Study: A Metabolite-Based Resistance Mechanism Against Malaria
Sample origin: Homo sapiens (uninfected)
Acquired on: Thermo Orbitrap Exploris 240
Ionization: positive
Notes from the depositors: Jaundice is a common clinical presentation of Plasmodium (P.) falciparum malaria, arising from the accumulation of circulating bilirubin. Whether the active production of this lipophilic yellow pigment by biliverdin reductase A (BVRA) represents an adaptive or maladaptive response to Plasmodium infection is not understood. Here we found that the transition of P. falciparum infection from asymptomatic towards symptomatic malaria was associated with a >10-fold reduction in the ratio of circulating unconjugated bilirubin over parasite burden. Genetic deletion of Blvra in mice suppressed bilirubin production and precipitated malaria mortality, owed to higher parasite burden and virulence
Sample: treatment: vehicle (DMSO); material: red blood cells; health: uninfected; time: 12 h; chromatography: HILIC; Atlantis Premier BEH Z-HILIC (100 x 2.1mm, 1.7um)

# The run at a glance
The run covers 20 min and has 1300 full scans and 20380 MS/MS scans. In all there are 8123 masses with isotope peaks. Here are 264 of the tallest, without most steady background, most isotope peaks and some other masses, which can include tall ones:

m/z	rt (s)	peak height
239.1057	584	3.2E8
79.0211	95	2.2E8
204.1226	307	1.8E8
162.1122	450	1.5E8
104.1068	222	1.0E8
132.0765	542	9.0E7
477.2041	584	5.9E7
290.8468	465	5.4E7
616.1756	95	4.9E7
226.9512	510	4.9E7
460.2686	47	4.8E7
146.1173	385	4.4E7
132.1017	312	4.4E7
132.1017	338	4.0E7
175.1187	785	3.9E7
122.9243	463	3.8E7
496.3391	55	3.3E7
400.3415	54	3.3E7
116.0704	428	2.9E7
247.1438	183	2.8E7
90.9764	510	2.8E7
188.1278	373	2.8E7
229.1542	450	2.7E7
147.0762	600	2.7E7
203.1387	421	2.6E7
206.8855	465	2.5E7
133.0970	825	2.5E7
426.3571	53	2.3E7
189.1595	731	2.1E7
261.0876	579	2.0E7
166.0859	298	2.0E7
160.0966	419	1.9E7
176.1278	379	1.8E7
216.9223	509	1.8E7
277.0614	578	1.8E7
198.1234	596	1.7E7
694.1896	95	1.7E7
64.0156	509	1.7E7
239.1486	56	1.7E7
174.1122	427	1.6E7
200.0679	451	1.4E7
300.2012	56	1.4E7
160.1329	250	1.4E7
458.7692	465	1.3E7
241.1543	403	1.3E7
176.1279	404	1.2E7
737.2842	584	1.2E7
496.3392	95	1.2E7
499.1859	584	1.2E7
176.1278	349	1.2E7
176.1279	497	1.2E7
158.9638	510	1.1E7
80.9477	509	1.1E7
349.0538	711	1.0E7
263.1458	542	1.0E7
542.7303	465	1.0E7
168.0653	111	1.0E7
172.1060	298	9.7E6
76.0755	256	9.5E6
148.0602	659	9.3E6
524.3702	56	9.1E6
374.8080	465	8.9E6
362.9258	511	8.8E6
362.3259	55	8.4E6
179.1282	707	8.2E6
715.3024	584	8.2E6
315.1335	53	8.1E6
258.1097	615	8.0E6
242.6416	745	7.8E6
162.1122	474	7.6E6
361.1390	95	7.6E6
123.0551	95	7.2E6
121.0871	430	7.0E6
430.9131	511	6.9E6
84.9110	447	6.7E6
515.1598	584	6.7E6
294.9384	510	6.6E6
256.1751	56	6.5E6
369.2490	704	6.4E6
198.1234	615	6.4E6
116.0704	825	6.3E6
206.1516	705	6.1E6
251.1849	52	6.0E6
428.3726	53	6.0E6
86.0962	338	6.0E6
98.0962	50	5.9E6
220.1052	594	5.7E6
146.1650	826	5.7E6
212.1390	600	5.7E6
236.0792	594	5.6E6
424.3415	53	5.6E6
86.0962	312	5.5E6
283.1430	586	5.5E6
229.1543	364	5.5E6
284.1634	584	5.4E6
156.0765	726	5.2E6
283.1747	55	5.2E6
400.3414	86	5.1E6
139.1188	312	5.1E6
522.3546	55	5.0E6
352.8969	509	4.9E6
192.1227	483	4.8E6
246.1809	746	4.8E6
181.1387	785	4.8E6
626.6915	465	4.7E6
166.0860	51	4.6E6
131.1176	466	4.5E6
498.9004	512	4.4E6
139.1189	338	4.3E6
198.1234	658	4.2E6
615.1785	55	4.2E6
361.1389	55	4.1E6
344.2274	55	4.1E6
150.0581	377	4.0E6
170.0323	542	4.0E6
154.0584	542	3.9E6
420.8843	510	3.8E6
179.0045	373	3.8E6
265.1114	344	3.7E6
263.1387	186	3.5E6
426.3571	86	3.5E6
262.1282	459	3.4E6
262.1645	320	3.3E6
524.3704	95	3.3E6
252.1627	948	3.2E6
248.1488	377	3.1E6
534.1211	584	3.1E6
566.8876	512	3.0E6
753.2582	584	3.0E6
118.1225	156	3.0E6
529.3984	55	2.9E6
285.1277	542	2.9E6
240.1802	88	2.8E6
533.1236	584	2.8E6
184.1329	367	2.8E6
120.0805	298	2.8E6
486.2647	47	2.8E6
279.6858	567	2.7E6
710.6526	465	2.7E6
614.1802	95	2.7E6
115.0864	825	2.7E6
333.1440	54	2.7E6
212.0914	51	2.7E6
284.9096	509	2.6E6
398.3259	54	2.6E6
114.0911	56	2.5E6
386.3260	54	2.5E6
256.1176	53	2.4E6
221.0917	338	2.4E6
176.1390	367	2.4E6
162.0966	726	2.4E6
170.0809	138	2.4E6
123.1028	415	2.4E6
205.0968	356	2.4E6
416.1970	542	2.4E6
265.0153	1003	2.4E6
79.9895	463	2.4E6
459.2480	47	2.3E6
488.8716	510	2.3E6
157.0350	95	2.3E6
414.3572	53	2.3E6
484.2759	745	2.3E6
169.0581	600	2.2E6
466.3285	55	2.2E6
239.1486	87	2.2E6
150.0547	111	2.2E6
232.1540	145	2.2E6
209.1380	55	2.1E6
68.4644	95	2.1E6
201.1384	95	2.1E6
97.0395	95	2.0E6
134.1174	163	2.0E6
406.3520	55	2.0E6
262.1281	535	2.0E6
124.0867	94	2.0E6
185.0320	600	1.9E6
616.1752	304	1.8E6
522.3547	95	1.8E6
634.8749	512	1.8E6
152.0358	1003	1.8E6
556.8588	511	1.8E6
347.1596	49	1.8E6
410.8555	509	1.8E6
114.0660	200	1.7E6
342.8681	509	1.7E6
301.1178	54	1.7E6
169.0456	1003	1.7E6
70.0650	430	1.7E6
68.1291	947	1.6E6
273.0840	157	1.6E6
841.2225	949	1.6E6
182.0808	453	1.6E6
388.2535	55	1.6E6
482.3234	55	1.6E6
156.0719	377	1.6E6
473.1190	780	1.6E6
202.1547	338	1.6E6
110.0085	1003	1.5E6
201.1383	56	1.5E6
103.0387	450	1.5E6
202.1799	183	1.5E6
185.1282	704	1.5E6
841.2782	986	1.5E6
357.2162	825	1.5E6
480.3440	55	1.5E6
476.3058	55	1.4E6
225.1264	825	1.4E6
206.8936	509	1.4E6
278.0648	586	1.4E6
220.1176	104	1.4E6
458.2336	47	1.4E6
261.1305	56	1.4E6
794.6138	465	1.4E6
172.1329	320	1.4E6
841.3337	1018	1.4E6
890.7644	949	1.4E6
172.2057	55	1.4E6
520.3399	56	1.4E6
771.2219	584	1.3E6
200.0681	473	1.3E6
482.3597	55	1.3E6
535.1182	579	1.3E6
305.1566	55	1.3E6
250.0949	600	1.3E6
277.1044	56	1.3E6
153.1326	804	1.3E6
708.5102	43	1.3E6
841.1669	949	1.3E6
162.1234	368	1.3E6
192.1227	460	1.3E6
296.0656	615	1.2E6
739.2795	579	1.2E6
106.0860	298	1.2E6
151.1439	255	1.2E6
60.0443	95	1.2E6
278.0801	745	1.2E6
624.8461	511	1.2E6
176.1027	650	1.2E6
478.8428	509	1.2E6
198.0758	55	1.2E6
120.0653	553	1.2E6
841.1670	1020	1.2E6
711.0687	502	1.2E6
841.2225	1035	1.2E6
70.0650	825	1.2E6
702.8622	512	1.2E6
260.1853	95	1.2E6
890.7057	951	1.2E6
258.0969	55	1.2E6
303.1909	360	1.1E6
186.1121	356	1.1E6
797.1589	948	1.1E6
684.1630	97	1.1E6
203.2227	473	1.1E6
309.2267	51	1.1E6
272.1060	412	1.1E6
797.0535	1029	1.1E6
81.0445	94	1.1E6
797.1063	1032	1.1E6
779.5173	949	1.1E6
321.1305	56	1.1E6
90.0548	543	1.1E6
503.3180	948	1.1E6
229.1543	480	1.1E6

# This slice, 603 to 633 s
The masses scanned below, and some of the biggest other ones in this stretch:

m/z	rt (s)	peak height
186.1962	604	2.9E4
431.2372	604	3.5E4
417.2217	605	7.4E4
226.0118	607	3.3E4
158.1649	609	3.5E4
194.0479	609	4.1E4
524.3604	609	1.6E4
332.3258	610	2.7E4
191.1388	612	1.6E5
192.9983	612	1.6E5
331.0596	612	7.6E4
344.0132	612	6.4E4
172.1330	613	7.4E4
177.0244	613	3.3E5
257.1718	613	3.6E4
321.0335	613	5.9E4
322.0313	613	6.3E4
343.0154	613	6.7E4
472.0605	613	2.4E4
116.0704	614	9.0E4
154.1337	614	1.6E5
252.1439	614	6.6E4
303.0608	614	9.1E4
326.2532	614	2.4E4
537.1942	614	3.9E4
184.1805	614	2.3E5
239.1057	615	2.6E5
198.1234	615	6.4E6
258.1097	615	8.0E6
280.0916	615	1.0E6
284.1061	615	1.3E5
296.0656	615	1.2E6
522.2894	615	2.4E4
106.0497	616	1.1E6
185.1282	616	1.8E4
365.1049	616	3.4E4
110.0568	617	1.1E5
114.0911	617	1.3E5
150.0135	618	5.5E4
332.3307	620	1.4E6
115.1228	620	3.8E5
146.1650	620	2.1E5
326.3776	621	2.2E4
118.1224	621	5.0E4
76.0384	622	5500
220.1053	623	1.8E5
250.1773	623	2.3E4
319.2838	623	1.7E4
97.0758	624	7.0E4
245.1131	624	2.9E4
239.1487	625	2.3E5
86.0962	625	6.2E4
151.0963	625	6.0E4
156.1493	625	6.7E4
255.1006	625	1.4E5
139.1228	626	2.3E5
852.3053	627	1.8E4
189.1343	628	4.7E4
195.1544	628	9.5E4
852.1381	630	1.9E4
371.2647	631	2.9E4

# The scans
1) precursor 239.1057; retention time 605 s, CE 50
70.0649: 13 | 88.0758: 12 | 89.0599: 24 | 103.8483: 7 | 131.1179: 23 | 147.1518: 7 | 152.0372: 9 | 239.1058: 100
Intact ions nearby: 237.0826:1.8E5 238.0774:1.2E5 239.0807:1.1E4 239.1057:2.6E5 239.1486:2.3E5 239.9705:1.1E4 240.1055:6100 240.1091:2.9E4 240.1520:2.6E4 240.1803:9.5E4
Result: [M+H]+ of C8H18N2O4S, probably 4-(2-Hydroxyethyl)-1-piperazineethanesulfonic acid, O=S(=O)(O)CCN1CCN(CCO)CC1.
Possible structures for C8H18N2O4S [M+H]+ (probability): 4-(2-Hydroxyethyl)-1-piperazineethanesulfonic acid, O=S(=O)(O)CCN1CCN(CCO)CC1, p=0.85; none of these, p=0.15
Peak assignments: 70.0649 C4H8N+ loss of C4H11NO4S; 88.0758 C4H10NO+ loss of C4H9NO3S; 89.0599 C4H9O2+ loss of C4H10N2O2S; 131.1179 C6H15N2O+ from *N1CCN(CCO)CC1; 152.0372 C4H10NO3S+ loss of C4H9NO; 239.1058 C8H19N2O4S+ precursor

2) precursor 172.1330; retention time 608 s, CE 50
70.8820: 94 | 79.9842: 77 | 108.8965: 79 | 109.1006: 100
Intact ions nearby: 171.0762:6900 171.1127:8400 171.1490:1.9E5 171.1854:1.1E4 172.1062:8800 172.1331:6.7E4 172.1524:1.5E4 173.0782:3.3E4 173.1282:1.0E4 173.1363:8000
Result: Composition C9H18NO2+; not identified further. Some main peaks are unassigned, so the spectrum may be mixed.

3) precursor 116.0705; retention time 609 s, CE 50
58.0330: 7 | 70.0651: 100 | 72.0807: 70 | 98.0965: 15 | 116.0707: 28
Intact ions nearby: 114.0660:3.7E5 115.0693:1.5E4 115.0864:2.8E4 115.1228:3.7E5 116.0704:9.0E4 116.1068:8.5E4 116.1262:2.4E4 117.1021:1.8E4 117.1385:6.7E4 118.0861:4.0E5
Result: [M+H]+ of C5H9NO2; best candidate, uncertain: Proline, O=C(O)C1CCCN1. The spectrum may be mixed.
Possible structures for C5H9NO2 [M+H]+ (probability): Proline, O=C(O)C1CCCN1, p=0.52; Allylglycine, C=CCC(N)C(=O)O, p=0.03; none of these, p=0.45
Peak assignments: 70.0651 C4H8N+ loss of CH2O2; 72.0807 C4H10N+ loss of CO2; 116.0707 C5H10NO2+ precursor

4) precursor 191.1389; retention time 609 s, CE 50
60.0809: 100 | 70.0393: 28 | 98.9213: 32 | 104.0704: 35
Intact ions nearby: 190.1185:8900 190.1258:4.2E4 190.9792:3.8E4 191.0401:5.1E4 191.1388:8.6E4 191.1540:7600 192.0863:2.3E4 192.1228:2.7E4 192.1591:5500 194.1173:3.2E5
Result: Likely formula C8H18N2O3 ([M+H]+, ion C8H19N2O3+). The spectrum may be mixed.
Peak assignments: 60.0809 C3H10N+ loss of C5H9NO3; 104.0704 C4H10NO2+ loss of C4H9NO

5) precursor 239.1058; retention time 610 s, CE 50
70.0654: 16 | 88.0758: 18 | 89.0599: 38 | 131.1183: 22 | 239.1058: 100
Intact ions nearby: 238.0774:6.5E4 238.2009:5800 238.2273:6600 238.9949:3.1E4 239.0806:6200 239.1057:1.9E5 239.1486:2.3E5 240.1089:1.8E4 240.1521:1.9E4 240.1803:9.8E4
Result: [M+H]+ of C8H18N2O4S, probably 4-(2-Hydroxyethyl)-1-piperazineethanesulfonic acid, O=S(=O)(O)CCN1CCN(CCO)CC1. The spectrum may be mixed.
Possible structures for C8H18N2O4S [M+H]+ (probability): 4-(2-Hydroxyethyl)-1-piperazineethanesulfonic acid, O=S(=O)(O)CCN1CCN(CCO)CC1, p=0.86; none of these, p=0.14
Peak assignments: 70.0654 C4H8N+ loss of C4H11NO4S; 88.0758 C4H10NO+ loss of C4H9NO3S; 89.0599 C4H9O2+ loss of C4H10N2O2S; 131.1183 C6H15N2O+ from *N1CCN(CCO)CC1; 239.1058 C8H19N2O4S+ precursor

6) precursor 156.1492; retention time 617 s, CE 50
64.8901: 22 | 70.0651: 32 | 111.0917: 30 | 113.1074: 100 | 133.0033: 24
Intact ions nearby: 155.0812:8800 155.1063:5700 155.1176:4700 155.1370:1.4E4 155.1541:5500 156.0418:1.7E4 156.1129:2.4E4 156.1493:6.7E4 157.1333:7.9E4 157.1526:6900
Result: Likely formula C8H17N3 ([M+H]+, ion C8H18N3+).
Possible structures for C8H17N3 [M+H]+ (probability): 1-[2-(aziridin-1-yl)ethyl]piperazine, C1CN(CCN2CC2)CCN1, p=0.07; 1-Ethyl-3-(3-dimethylaminopropyl)carbodiimide, CCN=C=NCCCN(C)C, p=0.04; none of these, p=0.89
Peak assignments: 70.0651 C4H8N+ loss of C4H10N2; 111.0917 C6H11N2+ loss of C2H7N; 113.1074 C6H13N2+ loss of C2H5N

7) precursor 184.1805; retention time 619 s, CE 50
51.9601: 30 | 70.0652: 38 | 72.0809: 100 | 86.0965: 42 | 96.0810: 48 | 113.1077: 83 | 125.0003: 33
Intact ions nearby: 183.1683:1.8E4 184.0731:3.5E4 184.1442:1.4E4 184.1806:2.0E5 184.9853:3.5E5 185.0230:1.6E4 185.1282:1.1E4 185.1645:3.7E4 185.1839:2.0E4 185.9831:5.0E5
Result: Composition C10H22N3+; not identified further.
Peak assignments: 70.0652 C4H8N+ loss of C6H14N2; 72.0809 C4H10N+ loss of C6H12N2; 86.0965 C5H12N+ loss of C5H10N2; 96.0810 C6H10N+ loss of C4H12N2; 113.1077 C6H13N2+ loss of C4H9N

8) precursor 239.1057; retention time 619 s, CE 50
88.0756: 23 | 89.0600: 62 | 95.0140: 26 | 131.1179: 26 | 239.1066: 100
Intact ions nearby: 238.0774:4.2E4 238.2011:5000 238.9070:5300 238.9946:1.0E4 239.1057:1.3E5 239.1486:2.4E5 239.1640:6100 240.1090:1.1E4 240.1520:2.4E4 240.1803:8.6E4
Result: Best structure, with high confidence: 4-(2-Hydroxyethyl)-1-piperazineethanesulfonic acid, O=S(=O)(O)CCN1CCN(CCO)CC1 (C8H18N2O4S, [M+H]+).
Possible structures for C8H18N2O4S [M+H]+ (probability): 4-(2-Hydroxyethyl)-1-piperazineethanesulfonic acid, O=S(=O)(O)CCN1CCN(CCO)CC1, p=0.96; none of these, p=0.04
Peak assignments: 88.0756 C4H10NO+ loss of C4H9NO3S; 89.0600 C4H9O2+ loss of C4H10N2O2S; 131.1179 C6H15N2O+ from *N1CCN(CCO)CC1; 239.1066 C8H19N2O4S+ precursor

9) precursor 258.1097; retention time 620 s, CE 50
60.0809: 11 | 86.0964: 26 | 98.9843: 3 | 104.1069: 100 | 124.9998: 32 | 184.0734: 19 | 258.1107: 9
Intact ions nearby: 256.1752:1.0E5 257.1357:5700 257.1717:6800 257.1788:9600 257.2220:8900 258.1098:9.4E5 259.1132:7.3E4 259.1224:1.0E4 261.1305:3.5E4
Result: [M+H]+, C8H20NO6P, C[N+](C)(C)CCOP(=O)([O-])OCC(O)CO, Glycero-3-phosphocholine [level 2].
Peak assignments: 60.0809 C3H10N+ loss of C5H11O6P; 86.0964 C5H12N+ loss of C3H9O6P; 98.9843 H4O4P+ loss of C8H17NO2; 104.1069 C5H14NO+ loss of C3H7O5P; 124.9998 C2H6O4P+ loss of C6H15NO2; 184.0734 C5H15NO4P+ loss of C3H6O2; 258.1107 C8H21NO6P+ precursor

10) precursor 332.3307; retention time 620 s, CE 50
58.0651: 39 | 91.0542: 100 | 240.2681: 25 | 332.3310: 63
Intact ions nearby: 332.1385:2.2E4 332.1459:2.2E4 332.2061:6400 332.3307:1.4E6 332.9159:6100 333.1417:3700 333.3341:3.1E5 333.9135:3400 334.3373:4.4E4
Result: [M]+ of C23H42N: Benzyl-dimethyl-tetradecylammonium, CCCCCCCCCCCCCC[N+](C)(C)Cc1ccccc1, or an isomer much like it.
Peak assignments: 58.0651 C3H8N+; 91.0542 C7H7+; 240.2681 C16H34N+ loss of C7H8; 332.3310 C23H42N+ precursor

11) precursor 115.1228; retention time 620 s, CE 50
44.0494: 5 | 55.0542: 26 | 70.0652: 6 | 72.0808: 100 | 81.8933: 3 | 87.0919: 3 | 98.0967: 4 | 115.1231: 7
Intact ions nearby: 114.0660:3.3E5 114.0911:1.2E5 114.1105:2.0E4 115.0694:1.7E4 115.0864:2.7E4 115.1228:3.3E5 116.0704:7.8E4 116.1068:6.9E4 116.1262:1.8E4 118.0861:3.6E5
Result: Likely formula C6H14N2 ([M+H]+, ion C6H15N2+).
Possible structures for C6H14N2 [M+H]+ (probability): 2,4,5-trimethylimidazolidine, CC1NC(C)C(C)N1, p=0.05; 2-methyl-1,3-diazepane, CC1NCCCCN1, p=0.04; N'-ethenylbutane-1,4-diamine, C=CNCCCCN, p=0.04; 2-(aziridin-1-yl)-2-methylpropan-1-amine, CC(C)(CN)N1CC1, p=0.03; none of these, p=0.84
Peak assignments: 44.0494 C2H6N+ loss of C4H9N; 55.0542 C4H7+ loss of C2H8N2; 70.0652 C4H8N+ loss of C2H7N; 72.0808 C4H10N+ loss of C2H5N; 98.0967 C6H12N+ loss of NH3; 115.1231 C6H15N2+ precursor

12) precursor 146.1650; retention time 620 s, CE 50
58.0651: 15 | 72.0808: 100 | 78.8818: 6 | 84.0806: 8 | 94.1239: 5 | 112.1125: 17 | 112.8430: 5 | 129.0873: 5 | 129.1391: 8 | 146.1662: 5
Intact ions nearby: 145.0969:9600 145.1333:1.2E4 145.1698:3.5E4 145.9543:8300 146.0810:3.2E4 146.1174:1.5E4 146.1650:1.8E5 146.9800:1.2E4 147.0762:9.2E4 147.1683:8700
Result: spermidine, C7H19N3, [M+H]+, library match (level 2). SMILES NCCCCNCCCN.
Peak assignments: 58.0651 C3H8N+ loss of C4H12N2; 72.0808 C4H10N+ from *CCCCN; 129.1391 C7H17N2+ loss of NH3; 146.1662 C7H20N3+ precursor

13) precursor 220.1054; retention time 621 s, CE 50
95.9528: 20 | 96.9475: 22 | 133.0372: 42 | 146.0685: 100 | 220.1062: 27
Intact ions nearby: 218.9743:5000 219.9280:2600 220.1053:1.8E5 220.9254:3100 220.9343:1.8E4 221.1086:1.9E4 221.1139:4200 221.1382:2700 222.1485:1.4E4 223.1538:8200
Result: Composition C9H15N3NaO2+; not identified further.
Peak assignments: 133.0372 C5H6N2NaO+ loss of C4H9NO; 146.0685 C6H9N3Na+ loss of C3H6O2; 220.1062 C9H15N3NaO2+ precursor

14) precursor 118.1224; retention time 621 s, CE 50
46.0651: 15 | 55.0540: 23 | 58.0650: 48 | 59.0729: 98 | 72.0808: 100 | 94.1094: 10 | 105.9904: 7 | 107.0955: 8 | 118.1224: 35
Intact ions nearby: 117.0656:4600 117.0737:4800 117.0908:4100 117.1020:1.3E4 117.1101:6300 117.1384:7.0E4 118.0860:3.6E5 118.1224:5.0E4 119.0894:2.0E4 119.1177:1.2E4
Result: Composition C6H16NO+; not identified further.
Possible structures for C6H16NO [M]+ (probability): 2-methylcholine, CC(O)C[N+](C)(C)C, p=0.10; none of these, p=0.90
Peak assignments: 46.0651 C2H8N+ loss of C4H8O; 55.0540 C4H7+; 58.0650 C3H8N+ loss of C3H8O; 72.0808 C4H10N+ loss of C2H6O; 118.1224 C6H16NO+ precursor

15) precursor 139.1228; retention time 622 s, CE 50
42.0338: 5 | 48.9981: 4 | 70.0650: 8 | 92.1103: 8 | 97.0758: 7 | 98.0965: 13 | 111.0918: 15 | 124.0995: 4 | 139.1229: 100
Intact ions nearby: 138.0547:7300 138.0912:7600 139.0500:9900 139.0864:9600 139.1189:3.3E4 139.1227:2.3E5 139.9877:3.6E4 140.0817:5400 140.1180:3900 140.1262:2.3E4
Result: Composition C8H15N2+; not identified further.
Peak assignments: 42.0338 C2H4N+ loss of C6H11N; 70.0650 C4H8N+ loss of C4H7N; 97.0758 C5H9N2+ loss of C3H6; 98.0965 C6H12N+ loss of C2H3N; 111.0918 C6H11N2+ loss of C2H4; 139.1229 C8H15N2+ precursor

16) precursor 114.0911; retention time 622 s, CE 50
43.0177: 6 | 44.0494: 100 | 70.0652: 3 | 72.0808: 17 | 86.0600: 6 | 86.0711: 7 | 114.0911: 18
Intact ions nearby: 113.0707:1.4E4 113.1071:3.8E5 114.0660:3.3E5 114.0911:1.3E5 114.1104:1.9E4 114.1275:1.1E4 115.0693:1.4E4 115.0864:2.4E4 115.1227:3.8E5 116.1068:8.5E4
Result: Composition C6H12NO+; not identified further.
Peak assignments: 43.0177 C2H3O+ loss of C4H9N; 44.0494 C2H6N+ loss of C4H6O; 72.0808 C4H10N+ loss of C2H2O; 86.0600 C4H8NO+ loss of C2H4; 114.0911 C6H12NO+ precursor

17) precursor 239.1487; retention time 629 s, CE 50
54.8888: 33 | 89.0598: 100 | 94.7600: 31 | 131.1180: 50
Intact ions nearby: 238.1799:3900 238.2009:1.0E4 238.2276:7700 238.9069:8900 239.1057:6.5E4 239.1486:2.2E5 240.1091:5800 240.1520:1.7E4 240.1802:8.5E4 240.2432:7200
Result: Composition C10H23O6+; not identified further. A better scan would help confirm this.

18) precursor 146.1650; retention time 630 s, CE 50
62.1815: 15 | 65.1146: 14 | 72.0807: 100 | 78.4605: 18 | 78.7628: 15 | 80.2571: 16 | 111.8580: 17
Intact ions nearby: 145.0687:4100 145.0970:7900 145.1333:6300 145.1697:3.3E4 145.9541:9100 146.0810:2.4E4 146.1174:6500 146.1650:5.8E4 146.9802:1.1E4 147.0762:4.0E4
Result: [M+H]+ of C7H19N3, probably spermidine, NCCCCNCCCN. A better scan would help confirm this.
Possible structures for C7H19N3 [M+H]+ (probability): spermidine, NCCCCNCCCN, p=0.88; none of these, p=0.12
Peak assignments: 72.0807 C4H10N+ from *CCCCN

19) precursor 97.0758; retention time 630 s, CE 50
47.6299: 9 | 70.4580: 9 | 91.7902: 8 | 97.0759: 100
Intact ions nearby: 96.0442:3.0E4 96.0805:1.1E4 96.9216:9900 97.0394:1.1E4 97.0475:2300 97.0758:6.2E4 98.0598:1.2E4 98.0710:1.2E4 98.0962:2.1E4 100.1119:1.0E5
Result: Composition C5H9N2+; not identified further. A better scan would help confirm this.

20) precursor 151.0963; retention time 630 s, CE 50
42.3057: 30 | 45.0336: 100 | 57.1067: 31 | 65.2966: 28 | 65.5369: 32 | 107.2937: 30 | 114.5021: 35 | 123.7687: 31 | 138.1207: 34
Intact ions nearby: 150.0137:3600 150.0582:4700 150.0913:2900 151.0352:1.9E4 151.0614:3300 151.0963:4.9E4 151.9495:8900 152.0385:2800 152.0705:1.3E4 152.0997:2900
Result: Composition C6H15O4+; not identified further. A better scan would help confirm this. Some main peaks are unassigned, so the spectrum may be mixed.

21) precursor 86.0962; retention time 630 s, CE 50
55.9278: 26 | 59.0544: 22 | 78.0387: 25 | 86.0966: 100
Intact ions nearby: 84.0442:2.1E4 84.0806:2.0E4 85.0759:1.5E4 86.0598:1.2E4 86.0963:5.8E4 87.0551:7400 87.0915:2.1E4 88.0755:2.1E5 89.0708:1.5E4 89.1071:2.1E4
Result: Ion formula probably C5H12N+. Possibly formed in the source.

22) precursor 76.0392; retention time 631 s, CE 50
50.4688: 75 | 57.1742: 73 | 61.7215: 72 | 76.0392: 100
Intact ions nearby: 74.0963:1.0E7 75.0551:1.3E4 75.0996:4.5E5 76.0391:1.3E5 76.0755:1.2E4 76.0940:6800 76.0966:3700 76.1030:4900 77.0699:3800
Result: Ion formula probably C2H6NO2+. A better scan would help confirm this. Some main peaks are unassigned, so the spectrum may be mixed.

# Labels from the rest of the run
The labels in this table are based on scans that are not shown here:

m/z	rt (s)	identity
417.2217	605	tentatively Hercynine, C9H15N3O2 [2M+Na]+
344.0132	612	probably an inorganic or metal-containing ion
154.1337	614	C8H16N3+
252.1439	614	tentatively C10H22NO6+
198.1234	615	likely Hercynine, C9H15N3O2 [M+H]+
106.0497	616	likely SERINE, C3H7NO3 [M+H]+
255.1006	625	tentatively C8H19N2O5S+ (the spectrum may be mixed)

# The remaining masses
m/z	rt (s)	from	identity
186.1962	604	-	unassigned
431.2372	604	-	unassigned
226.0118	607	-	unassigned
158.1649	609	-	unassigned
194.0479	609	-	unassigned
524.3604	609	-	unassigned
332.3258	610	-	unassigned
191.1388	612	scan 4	probably C8H18N2O3 [M+H]+ (the spectrum may be mixed)
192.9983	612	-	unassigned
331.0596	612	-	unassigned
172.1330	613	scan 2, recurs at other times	probably C9H18NO2+ (the spectrum may be mixed) (perhaps background, or a peak's tail)
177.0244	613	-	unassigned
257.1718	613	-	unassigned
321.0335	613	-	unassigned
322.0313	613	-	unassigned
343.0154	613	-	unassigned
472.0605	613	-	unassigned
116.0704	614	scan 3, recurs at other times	tentatively Proline, C5H9NO2 [M+H]+ (the spectrum may be mixed) (perhaps background, or a peak's tail)
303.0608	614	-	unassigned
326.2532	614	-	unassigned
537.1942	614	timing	probably [2M+Na]+ of the molecule that gives 258.1097 (putatively Glycero-3-phosphocholine)
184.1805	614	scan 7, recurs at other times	C10H22N3+ (perhaps background, or a peak's tail)
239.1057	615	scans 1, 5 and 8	likely 4-(2-Hydroxyethyl)-1-piperazineethanesulfonic acid, C8H18N2O4S [M+H]+, usually a lab contaminant
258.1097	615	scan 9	putatively Glycero-3-phosphocholine, C8H20NO6P [M+H]+
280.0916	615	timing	probably [M+Na]+ of the molecule that gives 258.1097 (putatively Glycero-3-phosphocholine)
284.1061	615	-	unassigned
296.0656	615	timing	probably [M+K]+ of the molecule that gives 258.1097 (putatively Glycero-3-phosphocholine)
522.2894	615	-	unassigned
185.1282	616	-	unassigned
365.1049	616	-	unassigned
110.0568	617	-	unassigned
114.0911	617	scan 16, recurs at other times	C6H12NO+ (perhaps background, or a peak's tail)
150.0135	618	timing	probably [M+2Na-H]+ of the molecule that gives 106.0497 (likely SERINE)
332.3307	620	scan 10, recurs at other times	Benzyl-dimethyl-tetradecylammonium or an isomer, C23H42N [M]+, usually a lab contaminant (perhaps background, or a peak's tail)
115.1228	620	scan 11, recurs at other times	probably C6H14N2 [M+H]+ (perhaps background, or a peak's tail)
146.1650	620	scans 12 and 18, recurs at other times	putatively spermidine, C7H19N3 [M+H]+ (perhaps background, or a peak's tail)
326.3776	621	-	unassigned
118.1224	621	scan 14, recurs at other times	C6H16NO+ (perhaps background, or a peak's tail)
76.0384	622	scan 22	tentatively C2H6NO2+ (the spectrum may be mixed)
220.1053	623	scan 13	C9H15N3NaO2+
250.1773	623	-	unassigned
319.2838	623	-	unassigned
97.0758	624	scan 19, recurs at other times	probably C5H9N2+ (perhaps background, or a peak's tail)
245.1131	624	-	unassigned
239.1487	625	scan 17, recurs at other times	probably C10H23O6+ (perhaps background, or a peak's tail)
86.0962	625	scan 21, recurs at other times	tentatively C5H12N+ (perhaps background, or a peak's tail)
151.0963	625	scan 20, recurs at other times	probably C6H15O4+ (the spectrum may be mixed) (perhaps background, or a peak's tail)
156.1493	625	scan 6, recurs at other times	probably C8H17N3 [M+H]+ (perhaps background, or a peak's tail)
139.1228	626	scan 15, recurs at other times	C8H15N2+ (perhaps background, or a peak's tail)
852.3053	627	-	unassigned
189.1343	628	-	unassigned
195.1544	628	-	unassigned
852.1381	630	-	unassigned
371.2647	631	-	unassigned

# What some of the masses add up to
- At 615 s, 4 masses probably come from one molecule, putatively Glycero-3-phosphocholine (C8H20NO6P): 258.1097 [M+H]+, 280.0916 [M+Na]+, 296.0656 [M+K]+ and 537.1942 [2M+Na]+.
- At 616 s, 2 masses probably come from one molecule, likely SERINE (C3H7NO3): 106.0497 [M+H]+ and 150.0135 [M+2Na-H]+.